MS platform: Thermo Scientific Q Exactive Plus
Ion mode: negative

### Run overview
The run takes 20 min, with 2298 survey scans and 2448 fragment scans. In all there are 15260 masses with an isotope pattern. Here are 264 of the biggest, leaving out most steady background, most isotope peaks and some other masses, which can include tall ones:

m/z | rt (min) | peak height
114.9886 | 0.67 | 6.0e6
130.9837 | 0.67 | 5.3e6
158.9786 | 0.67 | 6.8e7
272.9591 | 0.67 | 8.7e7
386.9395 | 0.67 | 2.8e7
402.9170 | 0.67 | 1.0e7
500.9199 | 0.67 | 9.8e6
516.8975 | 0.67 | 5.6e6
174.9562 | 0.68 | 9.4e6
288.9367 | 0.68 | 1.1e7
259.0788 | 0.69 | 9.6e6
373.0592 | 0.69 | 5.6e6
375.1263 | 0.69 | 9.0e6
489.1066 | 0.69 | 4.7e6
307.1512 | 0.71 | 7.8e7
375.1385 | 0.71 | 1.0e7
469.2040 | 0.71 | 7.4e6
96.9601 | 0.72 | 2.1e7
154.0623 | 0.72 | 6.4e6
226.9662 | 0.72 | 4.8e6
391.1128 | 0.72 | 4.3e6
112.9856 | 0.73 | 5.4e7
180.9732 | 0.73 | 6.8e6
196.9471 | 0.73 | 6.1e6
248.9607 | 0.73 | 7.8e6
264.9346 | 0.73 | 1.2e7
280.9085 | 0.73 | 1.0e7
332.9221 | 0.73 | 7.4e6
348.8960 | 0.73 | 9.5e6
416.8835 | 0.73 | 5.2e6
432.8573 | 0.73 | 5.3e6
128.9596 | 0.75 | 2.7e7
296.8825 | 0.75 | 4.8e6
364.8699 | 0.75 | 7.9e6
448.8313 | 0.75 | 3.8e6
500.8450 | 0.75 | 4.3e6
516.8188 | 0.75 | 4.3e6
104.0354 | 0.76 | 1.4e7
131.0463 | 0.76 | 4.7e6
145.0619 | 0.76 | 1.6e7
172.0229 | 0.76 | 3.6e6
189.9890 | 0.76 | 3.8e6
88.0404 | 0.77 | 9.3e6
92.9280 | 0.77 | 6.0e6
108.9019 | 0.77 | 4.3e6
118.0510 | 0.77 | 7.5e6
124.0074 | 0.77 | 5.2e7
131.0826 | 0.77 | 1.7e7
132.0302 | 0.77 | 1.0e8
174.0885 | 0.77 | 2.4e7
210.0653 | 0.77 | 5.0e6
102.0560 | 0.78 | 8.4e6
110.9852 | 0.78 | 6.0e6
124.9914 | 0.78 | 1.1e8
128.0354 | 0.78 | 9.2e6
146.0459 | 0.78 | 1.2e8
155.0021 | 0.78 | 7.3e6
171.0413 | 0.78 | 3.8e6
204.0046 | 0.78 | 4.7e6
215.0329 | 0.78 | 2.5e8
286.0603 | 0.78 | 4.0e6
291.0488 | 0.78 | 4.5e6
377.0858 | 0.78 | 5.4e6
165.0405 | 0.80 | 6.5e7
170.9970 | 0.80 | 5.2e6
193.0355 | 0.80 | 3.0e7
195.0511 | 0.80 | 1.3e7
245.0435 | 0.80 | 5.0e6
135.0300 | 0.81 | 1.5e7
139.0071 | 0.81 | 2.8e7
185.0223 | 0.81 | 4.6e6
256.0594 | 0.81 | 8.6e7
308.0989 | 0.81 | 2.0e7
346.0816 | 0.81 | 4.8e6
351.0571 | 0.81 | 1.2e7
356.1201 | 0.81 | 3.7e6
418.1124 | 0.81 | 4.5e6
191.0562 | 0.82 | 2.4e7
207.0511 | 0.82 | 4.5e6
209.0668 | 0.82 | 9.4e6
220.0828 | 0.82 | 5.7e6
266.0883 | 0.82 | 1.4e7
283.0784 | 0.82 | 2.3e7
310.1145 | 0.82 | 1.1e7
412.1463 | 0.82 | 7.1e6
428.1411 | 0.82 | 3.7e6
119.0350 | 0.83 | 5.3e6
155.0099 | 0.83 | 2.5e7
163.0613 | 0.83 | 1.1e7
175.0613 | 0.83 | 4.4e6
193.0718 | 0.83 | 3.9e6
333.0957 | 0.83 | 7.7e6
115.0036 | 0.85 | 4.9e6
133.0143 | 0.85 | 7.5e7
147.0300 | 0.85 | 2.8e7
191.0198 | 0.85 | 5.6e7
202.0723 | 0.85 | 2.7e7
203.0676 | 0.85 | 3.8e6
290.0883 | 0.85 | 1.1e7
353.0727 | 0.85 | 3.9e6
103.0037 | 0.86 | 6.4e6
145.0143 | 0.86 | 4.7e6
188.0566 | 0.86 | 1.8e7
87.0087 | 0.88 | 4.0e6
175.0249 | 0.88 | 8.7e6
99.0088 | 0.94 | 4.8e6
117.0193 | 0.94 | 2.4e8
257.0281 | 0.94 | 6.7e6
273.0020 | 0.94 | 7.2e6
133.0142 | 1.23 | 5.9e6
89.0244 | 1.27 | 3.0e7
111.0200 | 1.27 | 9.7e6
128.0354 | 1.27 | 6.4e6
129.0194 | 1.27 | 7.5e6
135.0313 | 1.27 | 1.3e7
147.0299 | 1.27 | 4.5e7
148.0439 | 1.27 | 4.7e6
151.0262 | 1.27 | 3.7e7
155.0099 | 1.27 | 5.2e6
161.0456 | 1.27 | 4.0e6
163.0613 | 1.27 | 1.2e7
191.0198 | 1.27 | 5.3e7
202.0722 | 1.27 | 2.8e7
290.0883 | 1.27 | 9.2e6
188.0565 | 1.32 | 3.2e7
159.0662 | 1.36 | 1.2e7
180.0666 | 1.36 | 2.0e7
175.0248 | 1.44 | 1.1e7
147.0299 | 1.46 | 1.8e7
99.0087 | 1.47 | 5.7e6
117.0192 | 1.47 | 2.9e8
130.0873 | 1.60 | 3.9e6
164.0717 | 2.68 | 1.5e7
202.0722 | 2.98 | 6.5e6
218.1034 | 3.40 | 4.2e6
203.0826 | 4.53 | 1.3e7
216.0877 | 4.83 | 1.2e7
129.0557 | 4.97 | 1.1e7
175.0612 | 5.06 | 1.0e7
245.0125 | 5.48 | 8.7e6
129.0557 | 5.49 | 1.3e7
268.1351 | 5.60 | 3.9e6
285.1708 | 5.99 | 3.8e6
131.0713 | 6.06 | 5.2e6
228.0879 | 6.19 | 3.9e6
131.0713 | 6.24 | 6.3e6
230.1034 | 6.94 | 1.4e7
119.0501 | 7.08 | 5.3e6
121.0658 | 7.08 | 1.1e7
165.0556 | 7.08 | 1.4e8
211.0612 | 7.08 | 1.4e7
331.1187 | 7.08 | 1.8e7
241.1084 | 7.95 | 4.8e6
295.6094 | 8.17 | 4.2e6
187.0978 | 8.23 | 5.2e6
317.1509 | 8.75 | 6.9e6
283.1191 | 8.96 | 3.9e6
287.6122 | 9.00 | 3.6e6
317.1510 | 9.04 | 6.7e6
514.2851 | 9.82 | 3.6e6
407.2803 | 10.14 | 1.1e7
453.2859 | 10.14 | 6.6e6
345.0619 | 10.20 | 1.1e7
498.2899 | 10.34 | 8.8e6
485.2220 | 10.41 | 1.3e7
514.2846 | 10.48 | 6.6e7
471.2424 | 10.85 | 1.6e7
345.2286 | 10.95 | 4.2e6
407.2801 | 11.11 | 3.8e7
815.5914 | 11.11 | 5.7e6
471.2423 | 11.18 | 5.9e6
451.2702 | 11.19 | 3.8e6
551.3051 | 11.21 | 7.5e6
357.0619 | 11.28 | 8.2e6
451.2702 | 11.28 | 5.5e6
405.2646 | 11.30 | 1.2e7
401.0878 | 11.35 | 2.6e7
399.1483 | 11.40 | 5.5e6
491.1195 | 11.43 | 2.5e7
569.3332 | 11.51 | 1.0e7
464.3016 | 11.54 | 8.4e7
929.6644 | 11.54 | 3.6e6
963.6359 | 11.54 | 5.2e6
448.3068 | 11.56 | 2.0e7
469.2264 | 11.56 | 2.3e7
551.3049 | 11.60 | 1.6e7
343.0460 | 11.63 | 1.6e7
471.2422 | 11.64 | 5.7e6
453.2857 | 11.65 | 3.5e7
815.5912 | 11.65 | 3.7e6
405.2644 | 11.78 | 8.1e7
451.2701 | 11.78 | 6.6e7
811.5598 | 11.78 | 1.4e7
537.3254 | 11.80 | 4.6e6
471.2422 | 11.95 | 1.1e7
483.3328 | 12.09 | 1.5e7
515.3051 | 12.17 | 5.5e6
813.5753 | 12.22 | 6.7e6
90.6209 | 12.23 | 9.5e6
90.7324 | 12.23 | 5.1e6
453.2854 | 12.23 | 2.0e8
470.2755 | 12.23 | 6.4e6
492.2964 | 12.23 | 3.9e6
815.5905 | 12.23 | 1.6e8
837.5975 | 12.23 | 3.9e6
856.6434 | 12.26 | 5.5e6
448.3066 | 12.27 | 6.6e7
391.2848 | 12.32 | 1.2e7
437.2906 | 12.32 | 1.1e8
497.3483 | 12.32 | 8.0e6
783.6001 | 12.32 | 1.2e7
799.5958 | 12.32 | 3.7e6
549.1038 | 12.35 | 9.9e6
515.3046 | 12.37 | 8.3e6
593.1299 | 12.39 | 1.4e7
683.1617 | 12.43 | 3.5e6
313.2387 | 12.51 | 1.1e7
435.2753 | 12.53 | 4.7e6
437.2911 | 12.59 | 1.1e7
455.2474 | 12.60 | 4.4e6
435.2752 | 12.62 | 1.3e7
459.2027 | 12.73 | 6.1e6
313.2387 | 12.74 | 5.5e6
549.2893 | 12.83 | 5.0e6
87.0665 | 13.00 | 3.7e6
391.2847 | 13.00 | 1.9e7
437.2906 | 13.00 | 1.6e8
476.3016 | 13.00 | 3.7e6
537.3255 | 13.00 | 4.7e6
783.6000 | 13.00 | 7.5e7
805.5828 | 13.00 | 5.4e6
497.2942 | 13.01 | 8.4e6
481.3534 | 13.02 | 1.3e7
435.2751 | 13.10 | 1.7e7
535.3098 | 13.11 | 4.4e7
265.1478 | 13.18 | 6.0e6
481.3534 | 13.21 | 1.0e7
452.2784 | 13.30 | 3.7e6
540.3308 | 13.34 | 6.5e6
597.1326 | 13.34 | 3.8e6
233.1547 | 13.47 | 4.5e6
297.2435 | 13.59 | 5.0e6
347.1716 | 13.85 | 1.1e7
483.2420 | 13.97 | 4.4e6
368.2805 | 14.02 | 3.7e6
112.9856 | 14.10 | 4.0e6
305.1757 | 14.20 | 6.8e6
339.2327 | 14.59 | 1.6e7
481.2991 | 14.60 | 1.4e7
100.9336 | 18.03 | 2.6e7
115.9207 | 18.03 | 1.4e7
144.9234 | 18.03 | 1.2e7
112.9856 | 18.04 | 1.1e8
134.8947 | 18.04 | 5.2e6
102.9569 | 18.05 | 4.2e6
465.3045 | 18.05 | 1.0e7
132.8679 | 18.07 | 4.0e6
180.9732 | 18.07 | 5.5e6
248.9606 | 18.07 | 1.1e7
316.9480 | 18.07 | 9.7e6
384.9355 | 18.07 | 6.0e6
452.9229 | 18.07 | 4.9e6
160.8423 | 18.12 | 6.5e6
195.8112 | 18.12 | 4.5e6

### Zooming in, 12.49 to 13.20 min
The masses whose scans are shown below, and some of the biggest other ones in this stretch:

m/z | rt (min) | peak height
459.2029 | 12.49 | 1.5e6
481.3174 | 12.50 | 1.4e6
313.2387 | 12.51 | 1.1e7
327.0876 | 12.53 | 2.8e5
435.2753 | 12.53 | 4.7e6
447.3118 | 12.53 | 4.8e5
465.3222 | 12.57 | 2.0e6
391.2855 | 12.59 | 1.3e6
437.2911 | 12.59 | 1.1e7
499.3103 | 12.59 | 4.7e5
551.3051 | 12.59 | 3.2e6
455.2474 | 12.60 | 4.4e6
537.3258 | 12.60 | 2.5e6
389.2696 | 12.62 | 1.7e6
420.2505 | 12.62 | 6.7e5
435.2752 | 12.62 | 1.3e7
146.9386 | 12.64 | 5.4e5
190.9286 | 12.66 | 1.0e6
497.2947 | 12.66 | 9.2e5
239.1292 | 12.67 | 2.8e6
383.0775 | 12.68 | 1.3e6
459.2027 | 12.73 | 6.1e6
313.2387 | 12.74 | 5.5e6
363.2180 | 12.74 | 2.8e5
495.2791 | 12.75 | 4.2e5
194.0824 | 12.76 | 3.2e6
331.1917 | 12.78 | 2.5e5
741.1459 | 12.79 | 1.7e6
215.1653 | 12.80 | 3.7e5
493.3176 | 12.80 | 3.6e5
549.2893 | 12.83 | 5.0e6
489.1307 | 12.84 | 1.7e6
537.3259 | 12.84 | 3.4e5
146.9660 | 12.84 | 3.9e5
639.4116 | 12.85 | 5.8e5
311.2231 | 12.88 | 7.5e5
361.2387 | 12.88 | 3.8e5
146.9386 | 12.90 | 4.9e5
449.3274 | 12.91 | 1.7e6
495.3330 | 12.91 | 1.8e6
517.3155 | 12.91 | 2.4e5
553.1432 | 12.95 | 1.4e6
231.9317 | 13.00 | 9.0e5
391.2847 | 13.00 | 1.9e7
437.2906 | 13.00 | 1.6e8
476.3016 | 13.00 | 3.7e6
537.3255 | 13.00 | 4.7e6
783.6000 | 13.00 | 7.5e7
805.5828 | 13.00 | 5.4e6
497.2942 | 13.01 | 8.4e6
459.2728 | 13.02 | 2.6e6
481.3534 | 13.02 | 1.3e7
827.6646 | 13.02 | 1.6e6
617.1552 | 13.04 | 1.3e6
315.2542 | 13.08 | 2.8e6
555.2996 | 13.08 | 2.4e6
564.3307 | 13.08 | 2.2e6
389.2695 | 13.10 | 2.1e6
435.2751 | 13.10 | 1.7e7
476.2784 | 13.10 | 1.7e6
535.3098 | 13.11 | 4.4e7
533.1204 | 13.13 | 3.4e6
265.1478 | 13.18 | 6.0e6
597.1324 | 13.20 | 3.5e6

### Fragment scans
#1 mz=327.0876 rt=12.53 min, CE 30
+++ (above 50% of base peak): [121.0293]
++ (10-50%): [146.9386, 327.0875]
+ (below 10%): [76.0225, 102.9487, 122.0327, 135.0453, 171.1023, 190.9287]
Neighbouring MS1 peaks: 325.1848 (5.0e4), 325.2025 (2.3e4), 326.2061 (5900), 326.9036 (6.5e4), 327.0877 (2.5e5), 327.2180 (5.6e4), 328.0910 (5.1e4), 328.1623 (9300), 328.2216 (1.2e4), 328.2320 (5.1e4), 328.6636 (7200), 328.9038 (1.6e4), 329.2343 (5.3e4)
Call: Composition C18H15O6-; not identified further.
Candidates for C18H16O6 [M-H]-, with the chance of each:
4-[[3-(4-formylphenoxy)-1,4-dioxan-2-yl]oxy]benzaldehyde, O=Cc1ccc(OC2OCCOC2Oc2ccc(C=O)cc2)cc1: 7%
COC(=O)c1ccc(COC(=O)c2ccc(C(=O)OC)cc2)cc1: 5%
(5-benzoyloxy-1,4-dioxan-2-yl) benzoate, O=C(OC1COC(OC(=O)c2ccccc2)CO1)c1ccccc1: 4%
[(3R,4R,5R)-4-benzoyloxy-5-hydroxyoxolan-3-yl] benzoate, O=C(OC1COC(O)C1OC(=O)c1ccccc1)c1ccccc1: 4%
other: 80%
Peak assignments:
327.0875: C18H15O6- (precursor)
135.0453: C8H7O2- (loss of C10H8O4)
121.0293: C7H5O2-

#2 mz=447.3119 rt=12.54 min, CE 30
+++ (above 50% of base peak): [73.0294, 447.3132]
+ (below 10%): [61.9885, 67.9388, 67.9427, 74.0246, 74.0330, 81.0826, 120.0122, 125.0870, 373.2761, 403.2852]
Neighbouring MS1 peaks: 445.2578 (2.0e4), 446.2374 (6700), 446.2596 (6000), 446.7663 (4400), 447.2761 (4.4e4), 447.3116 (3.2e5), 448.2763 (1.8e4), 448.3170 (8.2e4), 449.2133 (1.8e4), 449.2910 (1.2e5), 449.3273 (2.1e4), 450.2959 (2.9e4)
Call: Best ion formula, uncertain: C27H43O5-. This ion alone may not settle the call.
Peak assignments:
447.3132: C27H43O5- (precursor)
73.0294: C3H5O2-

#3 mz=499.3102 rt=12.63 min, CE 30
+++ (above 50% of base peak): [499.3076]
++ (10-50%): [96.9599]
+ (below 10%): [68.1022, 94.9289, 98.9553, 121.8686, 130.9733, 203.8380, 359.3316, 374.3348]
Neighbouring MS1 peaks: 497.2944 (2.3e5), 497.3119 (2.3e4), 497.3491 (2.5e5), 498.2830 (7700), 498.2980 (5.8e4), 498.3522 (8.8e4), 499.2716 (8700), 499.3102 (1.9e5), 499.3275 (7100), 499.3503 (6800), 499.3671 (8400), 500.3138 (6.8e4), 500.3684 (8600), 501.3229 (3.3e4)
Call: Best ion formula, uncertain: C27H47O6S-.
Candidates for C27H48O6S [M-H]-, with the chance of each:
CC(C)CCCC(C)C1CCC2C3CC(O)C4(O)CC(OS(=O)(=O)O)CCC4(C)C3CCC12C: 42%
other: 58%
Peak assignments:
499.3076: C27H47O6S- (precursor)
359.3316: C25H43O- (loss of C2H4O5S)
96.9599: HO4S-

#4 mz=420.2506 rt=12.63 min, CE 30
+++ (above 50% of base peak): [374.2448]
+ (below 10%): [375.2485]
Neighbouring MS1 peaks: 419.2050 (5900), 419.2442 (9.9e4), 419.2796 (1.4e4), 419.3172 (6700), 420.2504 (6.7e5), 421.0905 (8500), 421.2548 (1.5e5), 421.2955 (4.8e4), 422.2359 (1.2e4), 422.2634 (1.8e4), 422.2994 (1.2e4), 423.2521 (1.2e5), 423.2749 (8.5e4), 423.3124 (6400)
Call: Composition C22H34N3O5-; not identified further. Class: Benzene and substituted derivatives.
Peak assignments:
374.2448: C21H32N3O3- (loss of CH2O2)

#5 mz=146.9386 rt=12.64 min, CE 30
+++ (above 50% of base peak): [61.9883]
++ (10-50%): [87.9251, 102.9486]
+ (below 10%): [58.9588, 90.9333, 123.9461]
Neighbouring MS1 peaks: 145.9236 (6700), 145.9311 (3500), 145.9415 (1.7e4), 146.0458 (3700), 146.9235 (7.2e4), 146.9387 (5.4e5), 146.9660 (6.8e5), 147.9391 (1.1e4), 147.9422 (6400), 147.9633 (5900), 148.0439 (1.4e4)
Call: Reads as inorganic or metal-containing ion. The spectrum may be mixed.

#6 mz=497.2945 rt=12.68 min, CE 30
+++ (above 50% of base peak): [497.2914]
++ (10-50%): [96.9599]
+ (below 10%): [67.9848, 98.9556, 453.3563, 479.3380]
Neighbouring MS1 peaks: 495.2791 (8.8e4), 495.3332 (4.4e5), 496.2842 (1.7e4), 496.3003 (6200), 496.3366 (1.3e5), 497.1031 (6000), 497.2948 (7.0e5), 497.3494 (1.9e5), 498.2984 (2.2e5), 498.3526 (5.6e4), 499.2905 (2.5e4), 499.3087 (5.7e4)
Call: Ion C27H45O6S-, likely [M-H]- of C27H46O6S; structure open. Class: Steroids and steroid derivatives.
Candidates for C27H46O6S [M-H]-, with the chance of each:
C=C(C)CCCC(COS(=O)(=O)O)C1CCC2C3CCC4C(O)C(O)CCC4(C)C3CCC12C: 14%
CC(C)C(CCC(C)C1CCC2C3C(O)C=C4CC(O)CCC4(C)C3CCC12C)OS(=O)(=O)O (in silico): 3%
other: 83%
Peak assignments:
497.2914: C27H45O6S- (precursor)
96.9599: HO4S-

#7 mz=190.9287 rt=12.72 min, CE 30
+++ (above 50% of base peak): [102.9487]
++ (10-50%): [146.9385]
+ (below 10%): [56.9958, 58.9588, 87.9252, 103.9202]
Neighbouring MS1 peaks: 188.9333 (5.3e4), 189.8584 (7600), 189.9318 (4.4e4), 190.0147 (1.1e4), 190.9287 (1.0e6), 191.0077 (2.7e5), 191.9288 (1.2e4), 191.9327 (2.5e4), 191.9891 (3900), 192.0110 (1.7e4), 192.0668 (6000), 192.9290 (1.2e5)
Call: Reads as inorganic or metal-containing ion.

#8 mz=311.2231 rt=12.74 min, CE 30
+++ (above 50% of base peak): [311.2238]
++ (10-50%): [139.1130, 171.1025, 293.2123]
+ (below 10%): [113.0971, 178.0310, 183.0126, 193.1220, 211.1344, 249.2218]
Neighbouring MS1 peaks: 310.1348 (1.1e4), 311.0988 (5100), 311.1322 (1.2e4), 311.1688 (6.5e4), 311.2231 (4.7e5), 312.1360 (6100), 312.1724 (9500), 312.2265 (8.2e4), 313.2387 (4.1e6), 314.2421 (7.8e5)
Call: Composition C18H31O4-; not identified further. Class: Fatty Acyls.
Peak assignments:
311.2238: C18H31O4- (precursor)
293.2123: C18H29O3- (loss of H2O)
249.2218: C17H29O- (loss of CH2O3)
211.1344: C12H19O3- (loss of C6H12O)
171.1025: C9H15O3- (loss of C9H16O)
139.1130: C9H15O- (loss of C9H16O3)
113.0971: C7H13O- (loss of C11H18O3)

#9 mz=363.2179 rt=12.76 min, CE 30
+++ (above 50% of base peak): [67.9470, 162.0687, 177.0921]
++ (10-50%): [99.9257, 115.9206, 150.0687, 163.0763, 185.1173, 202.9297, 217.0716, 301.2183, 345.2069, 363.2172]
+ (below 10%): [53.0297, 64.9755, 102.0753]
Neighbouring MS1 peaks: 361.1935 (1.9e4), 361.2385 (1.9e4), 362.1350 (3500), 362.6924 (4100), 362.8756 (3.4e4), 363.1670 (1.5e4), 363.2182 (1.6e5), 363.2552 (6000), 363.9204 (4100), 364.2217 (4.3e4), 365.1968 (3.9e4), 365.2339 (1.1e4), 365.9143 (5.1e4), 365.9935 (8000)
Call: Composition C21H31O5-; not identified further.
Peak assignments:
363.2172: C21H31O5- (precursor)
345.2069: C21H29O4- (loss of H2O)
185.1173: C10H17O3- (loss of C11H14O2)
177.0921: C11H13O2- (loss of C10H18O3)
163.0763: C10H11O2-
162.0687: C10H10O2-•
150.0687: C9H10O2-•

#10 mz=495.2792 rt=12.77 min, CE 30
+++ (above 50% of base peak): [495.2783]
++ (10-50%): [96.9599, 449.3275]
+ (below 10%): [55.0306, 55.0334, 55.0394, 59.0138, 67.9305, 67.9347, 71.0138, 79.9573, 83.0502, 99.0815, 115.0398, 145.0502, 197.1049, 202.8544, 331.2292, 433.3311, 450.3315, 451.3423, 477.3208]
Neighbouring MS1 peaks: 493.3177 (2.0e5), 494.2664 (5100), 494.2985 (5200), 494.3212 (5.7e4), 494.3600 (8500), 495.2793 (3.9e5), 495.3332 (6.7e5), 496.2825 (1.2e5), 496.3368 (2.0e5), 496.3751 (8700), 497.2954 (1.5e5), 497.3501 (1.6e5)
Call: Best ion formula, uncertain: C27H43O6S-. This ion alone may not settle the call. The spectrum may be mixed.

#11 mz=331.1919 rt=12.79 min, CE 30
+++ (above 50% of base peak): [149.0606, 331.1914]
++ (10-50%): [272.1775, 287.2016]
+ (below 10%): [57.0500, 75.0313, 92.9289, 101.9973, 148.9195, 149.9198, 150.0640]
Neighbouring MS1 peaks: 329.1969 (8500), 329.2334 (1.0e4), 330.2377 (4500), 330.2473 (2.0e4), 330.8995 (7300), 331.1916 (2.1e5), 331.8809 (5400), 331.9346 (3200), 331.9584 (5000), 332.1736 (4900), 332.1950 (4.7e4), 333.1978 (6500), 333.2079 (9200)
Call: Ion C20H27O4-, likely [M-H]- of C20H28O4; structure open.
Candidates for C20H28O4 [M-H]-, with the chance of each:
7'-carboxy-gamma-tocotrienol, CC(=CCCC1(C)CCc2cc(O)c(C)c(C)c2O1)CCC(=O)O: 39%
CCOC(=O)C(C)=CCCC1(C)CCc2cc(O)c(C)c(C)c2O1: 20%
CC(C)=CCc1c(O)c(C)c(C)c2c1CCC(C)(CCC(=O)O)O2: 4%
other: 37%
Peak assignments:
331.1914: C20H27O4- (precursor)
287.2016: C19H27O2- (loss of CO2)
272.1775: C18H24O2-•
149.0606: C9H9O2- (loss of C11H18O2)

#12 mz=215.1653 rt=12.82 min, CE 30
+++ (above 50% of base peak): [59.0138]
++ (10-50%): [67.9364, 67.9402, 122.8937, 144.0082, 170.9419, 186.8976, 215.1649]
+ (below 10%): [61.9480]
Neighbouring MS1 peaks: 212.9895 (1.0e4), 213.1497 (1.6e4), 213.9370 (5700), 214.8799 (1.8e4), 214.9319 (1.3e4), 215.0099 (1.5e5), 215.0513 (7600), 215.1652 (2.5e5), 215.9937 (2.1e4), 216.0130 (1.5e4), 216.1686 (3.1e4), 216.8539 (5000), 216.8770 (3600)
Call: Composition C12H23O3-; not identified further. This scan alone may not settle the call.

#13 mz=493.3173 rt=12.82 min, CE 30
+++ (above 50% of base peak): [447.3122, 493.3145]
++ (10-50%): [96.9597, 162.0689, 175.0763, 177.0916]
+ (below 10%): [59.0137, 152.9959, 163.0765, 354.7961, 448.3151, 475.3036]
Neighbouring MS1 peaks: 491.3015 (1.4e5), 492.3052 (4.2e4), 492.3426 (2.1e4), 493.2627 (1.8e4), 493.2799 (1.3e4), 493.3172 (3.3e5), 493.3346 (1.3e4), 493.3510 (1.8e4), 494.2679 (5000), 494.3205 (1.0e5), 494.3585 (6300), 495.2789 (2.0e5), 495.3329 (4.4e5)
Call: Best ion formula, uncertain: C28H45O7-.
Peak assignments:
493.3145: C28H45O7- (precursor)
447.3122: C27H43O5- (loss of CH2O2)
177.0916: C11H13O2-
175.0763: C11H11O2-
163.0765: C10H11O2-
162.0689: C10H10O2-•
59.0137: C2H3O2-

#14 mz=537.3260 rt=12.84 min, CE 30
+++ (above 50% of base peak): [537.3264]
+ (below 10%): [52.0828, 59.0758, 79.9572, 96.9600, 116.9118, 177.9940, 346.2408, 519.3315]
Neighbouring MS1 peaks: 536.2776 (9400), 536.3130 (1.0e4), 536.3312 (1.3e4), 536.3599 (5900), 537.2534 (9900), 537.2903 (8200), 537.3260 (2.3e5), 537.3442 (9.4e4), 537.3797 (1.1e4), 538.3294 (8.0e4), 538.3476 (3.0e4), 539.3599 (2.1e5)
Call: Best ion formula, uncertain: C30H49O6S-.
Peak assignments:
537.3264: C30H49O6S- (precursor)
96.9600: HO4S-

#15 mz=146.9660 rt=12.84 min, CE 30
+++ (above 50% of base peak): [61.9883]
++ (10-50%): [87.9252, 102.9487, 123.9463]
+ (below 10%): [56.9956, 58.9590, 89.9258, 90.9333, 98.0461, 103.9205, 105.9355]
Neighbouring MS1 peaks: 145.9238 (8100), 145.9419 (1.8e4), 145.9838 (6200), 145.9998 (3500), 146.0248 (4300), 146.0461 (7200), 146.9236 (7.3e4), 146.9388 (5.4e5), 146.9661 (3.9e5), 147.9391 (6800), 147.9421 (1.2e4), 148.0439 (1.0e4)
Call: Reads as inorganic or metal-containing ion. The spectrum may be mixed.

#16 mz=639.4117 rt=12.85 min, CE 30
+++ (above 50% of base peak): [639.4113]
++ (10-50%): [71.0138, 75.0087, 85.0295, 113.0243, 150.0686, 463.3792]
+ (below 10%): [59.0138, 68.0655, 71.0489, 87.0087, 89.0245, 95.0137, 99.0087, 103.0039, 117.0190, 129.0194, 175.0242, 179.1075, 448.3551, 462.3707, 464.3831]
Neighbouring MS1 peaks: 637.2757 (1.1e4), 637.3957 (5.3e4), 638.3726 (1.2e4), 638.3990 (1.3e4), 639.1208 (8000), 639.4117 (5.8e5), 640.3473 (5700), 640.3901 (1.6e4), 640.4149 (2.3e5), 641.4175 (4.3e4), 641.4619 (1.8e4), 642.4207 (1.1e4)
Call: Composition C35H59O10-; not identified further.
Peak assignments:
639.4113: C35H59O10- (precursor)
463.3792: C29H51O4- (loss of C6H8O6)
462.3707: C29H50O4-•
448.3551: C28H48O4-•
179.1075: C11H15O2-
175.0242: C6H7O6-
150.0686: C9H10O2-•
129.0194: C5H5O4-
117.0190: C4H5O4-
113.0243: C5H5O3-
103.0039: C3H3O4-
99.0087: C4H3O3-
95.0137: C5H3O2-
89.0245: C3H5O3-
87.0087: C3H3O3-
85.0295: C4H5O2-
75.0087: C2H3O3-
71.0138: C3H3O2-
59.0138: C2H3O2-

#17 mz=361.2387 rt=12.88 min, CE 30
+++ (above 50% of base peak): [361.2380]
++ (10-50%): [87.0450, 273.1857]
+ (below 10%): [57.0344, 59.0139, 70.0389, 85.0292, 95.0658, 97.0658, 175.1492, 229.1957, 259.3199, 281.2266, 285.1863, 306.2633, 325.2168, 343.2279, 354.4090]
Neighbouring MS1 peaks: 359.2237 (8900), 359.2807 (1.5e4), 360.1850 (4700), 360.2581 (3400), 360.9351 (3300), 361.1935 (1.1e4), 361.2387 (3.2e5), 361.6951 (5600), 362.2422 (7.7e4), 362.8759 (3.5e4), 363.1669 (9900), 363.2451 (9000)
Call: C22H34O4, [M-H]-: FA 22:5;O2 or an isomer (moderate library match). Only the carbons, unsaturation and extra oxygens of the chain are known. (fatty acid).
Peak assignments:
361.2380: C22H33O4- (precursor)
343.2279: C22H31O3- (loss of H2O)
325.2168: C22H29O2- (loss of 2 H2O)
285.1863: C19H25O2- (loss of C3H8O2)
281.2266: C21H29- (loss of CH4O4)
273.1857: C18H25O2- (loss of C4H8O2)
229.1957: C17H25- (loss of C5H8O4)
175.1492: C13H19- (loss of C9H14O4)
97.0658: C6H9O-
87.0450: C4H7O2-
85.0292: C4H5O2-
59.0139: C2H3O2-
57.0344: C3H5O-

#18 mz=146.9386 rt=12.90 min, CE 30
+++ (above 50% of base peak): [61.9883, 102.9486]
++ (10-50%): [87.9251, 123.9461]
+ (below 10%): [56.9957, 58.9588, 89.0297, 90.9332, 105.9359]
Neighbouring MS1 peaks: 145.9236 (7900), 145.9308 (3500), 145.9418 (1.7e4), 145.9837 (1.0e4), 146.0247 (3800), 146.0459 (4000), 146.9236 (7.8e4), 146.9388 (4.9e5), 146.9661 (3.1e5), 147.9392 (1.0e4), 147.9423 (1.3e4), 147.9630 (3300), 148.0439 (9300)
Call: Reads as inorganic or metal-containing ion.

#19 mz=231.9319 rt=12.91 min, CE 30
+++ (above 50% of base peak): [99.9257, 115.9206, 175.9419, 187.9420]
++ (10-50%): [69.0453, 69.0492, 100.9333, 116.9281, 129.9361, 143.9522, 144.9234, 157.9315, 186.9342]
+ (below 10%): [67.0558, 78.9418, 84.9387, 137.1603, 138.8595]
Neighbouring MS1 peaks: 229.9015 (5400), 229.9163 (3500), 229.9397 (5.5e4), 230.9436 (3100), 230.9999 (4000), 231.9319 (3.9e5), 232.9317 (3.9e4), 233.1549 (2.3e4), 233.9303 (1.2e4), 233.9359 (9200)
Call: Reads as inorganic or metal-containing ion.

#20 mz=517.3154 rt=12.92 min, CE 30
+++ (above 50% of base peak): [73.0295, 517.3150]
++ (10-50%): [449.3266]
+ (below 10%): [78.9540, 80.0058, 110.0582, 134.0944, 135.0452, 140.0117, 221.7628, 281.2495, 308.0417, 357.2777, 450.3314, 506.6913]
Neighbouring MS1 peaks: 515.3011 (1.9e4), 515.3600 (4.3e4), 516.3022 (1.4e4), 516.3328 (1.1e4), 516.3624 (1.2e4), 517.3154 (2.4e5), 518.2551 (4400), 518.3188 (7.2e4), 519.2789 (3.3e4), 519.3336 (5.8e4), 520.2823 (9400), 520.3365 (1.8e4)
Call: Composition C28H46NaO7-; not identified further. This ion alone may not settle the call.
Peak assignments:
517.3150: C28H46NaO7- (precursor)
449.3266: C27H45O5- (loss of CHNaO2)
357.2777: C22H38NaO2- (loss of C6H8O5)
135.0452: C8H7O2-
73.0295: C3H5O2-

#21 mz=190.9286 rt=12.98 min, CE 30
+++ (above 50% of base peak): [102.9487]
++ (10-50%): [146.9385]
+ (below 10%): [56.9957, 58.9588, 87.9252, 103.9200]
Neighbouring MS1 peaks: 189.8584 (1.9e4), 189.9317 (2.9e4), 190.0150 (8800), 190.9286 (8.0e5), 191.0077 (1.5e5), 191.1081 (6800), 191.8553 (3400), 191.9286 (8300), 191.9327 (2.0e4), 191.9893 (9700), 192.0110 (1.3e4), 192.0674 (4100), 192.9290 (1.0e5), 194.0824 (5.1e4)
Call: Reads as inorganic or metal-containing ion.

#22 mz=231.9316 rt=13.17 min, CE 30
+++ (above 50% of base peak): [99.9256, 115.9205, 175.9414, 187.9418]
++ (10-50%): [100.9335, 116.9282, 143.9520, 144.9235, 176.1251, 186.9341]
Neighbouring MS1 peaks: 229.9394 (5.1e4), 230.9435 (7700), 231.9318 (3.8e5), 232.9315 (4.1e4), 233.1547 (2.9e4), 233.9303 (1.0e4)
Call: Reads as inorganic or metal-containing ion.

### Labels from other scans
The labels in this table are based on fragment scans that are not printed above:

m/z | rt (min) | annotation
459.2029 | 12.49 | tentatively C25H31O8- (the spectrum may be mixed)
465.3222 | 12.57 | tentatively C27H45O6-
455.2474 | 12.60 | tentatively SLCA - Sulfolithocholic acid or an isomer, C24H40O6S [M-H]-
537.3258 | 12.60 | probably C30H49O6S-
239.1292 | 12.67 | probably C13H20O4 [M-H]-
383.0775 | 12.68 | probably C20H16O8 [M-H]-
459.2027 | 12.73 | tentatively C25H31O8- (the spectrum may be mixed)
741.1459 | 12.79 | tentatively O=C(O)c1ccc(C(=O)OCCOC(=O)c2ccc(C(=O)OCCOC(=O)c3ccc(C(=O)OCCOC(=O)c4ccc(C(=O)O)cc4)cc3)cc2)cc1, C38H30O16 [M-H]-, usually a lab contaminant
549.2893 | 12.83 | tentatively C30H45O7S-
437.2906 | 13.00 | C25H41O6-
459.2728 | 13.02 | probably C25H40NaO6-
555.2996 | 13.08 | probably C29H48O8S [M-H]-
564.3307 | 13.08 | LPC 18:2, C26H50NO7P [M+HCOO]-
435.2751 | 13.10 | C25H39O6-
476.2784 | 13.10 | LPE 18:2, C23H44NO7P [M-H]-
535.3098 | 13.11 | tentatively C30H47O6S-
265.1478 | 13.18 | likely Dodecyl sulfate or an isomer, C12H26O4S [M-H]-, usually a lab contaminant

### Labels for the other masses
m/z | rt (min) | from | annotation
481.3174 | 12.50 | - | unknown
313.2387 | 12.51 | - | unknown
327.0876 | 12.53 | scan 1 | C18H15O6-
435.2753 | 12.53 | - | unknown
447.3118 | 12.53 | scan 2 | tentatively C27H43O5-
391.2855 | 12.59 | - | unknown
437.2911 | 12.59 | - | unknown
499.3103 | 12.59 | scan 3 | tentatively C27H47O6S-
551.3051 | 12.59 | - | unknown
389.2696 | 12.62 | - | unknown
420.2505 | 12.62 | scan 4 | C22H34N3O5-
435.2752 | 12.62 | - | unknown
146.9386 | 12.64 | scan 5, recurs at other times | probably an inorganic or metal-containing ion (perhaps background, or a peak's tail)
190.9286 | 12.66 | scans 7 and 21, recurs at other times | probably an inorganic or metal-containing ion (perhaps background, or a peak's tail)
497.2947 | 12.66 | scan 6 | probably C27H46O6S [M-H]-
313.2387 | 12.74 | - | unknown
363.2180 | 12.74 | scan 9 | C21H31O5-
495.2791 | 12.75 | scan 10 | tentatively C27H43O6S- (the spectrum may be mixed)
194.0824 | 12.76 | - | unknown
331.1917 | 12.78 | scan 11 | probably C20H28O4 [M-H]-
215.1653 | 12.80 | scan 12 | probably C12H23O3-
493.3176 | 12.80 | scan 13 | tentatively C28H45O7-
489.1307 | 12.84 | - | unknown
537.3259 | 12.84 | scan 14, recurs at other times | tentatively C30H49O6S- (perhaps background, or a peak's tail)
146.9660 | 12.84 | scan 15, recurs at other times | probably an inorganic or metal-containing ion (perhaps background, or a peak's tail)
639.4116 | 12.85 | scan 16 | C35H59O10-
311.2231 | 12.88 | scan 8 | C18H31O4-
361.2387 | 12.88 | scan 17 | tentatively FA 22:5;O2 or an isomer, C22H34O4 [M-H]-
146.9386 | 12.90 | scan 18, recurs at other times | probably an inorganic or metal-containing ion (perhaps background, or a peak's tail)
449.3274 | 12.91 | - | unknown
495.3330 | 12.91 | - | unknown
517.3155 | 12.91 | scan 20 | probably C28H46NaO7-
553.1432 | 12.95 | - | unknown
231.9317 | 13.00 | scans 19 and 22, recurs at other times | probably an inorganic or metal-containing ion (perhaps background, or a peak's tail)
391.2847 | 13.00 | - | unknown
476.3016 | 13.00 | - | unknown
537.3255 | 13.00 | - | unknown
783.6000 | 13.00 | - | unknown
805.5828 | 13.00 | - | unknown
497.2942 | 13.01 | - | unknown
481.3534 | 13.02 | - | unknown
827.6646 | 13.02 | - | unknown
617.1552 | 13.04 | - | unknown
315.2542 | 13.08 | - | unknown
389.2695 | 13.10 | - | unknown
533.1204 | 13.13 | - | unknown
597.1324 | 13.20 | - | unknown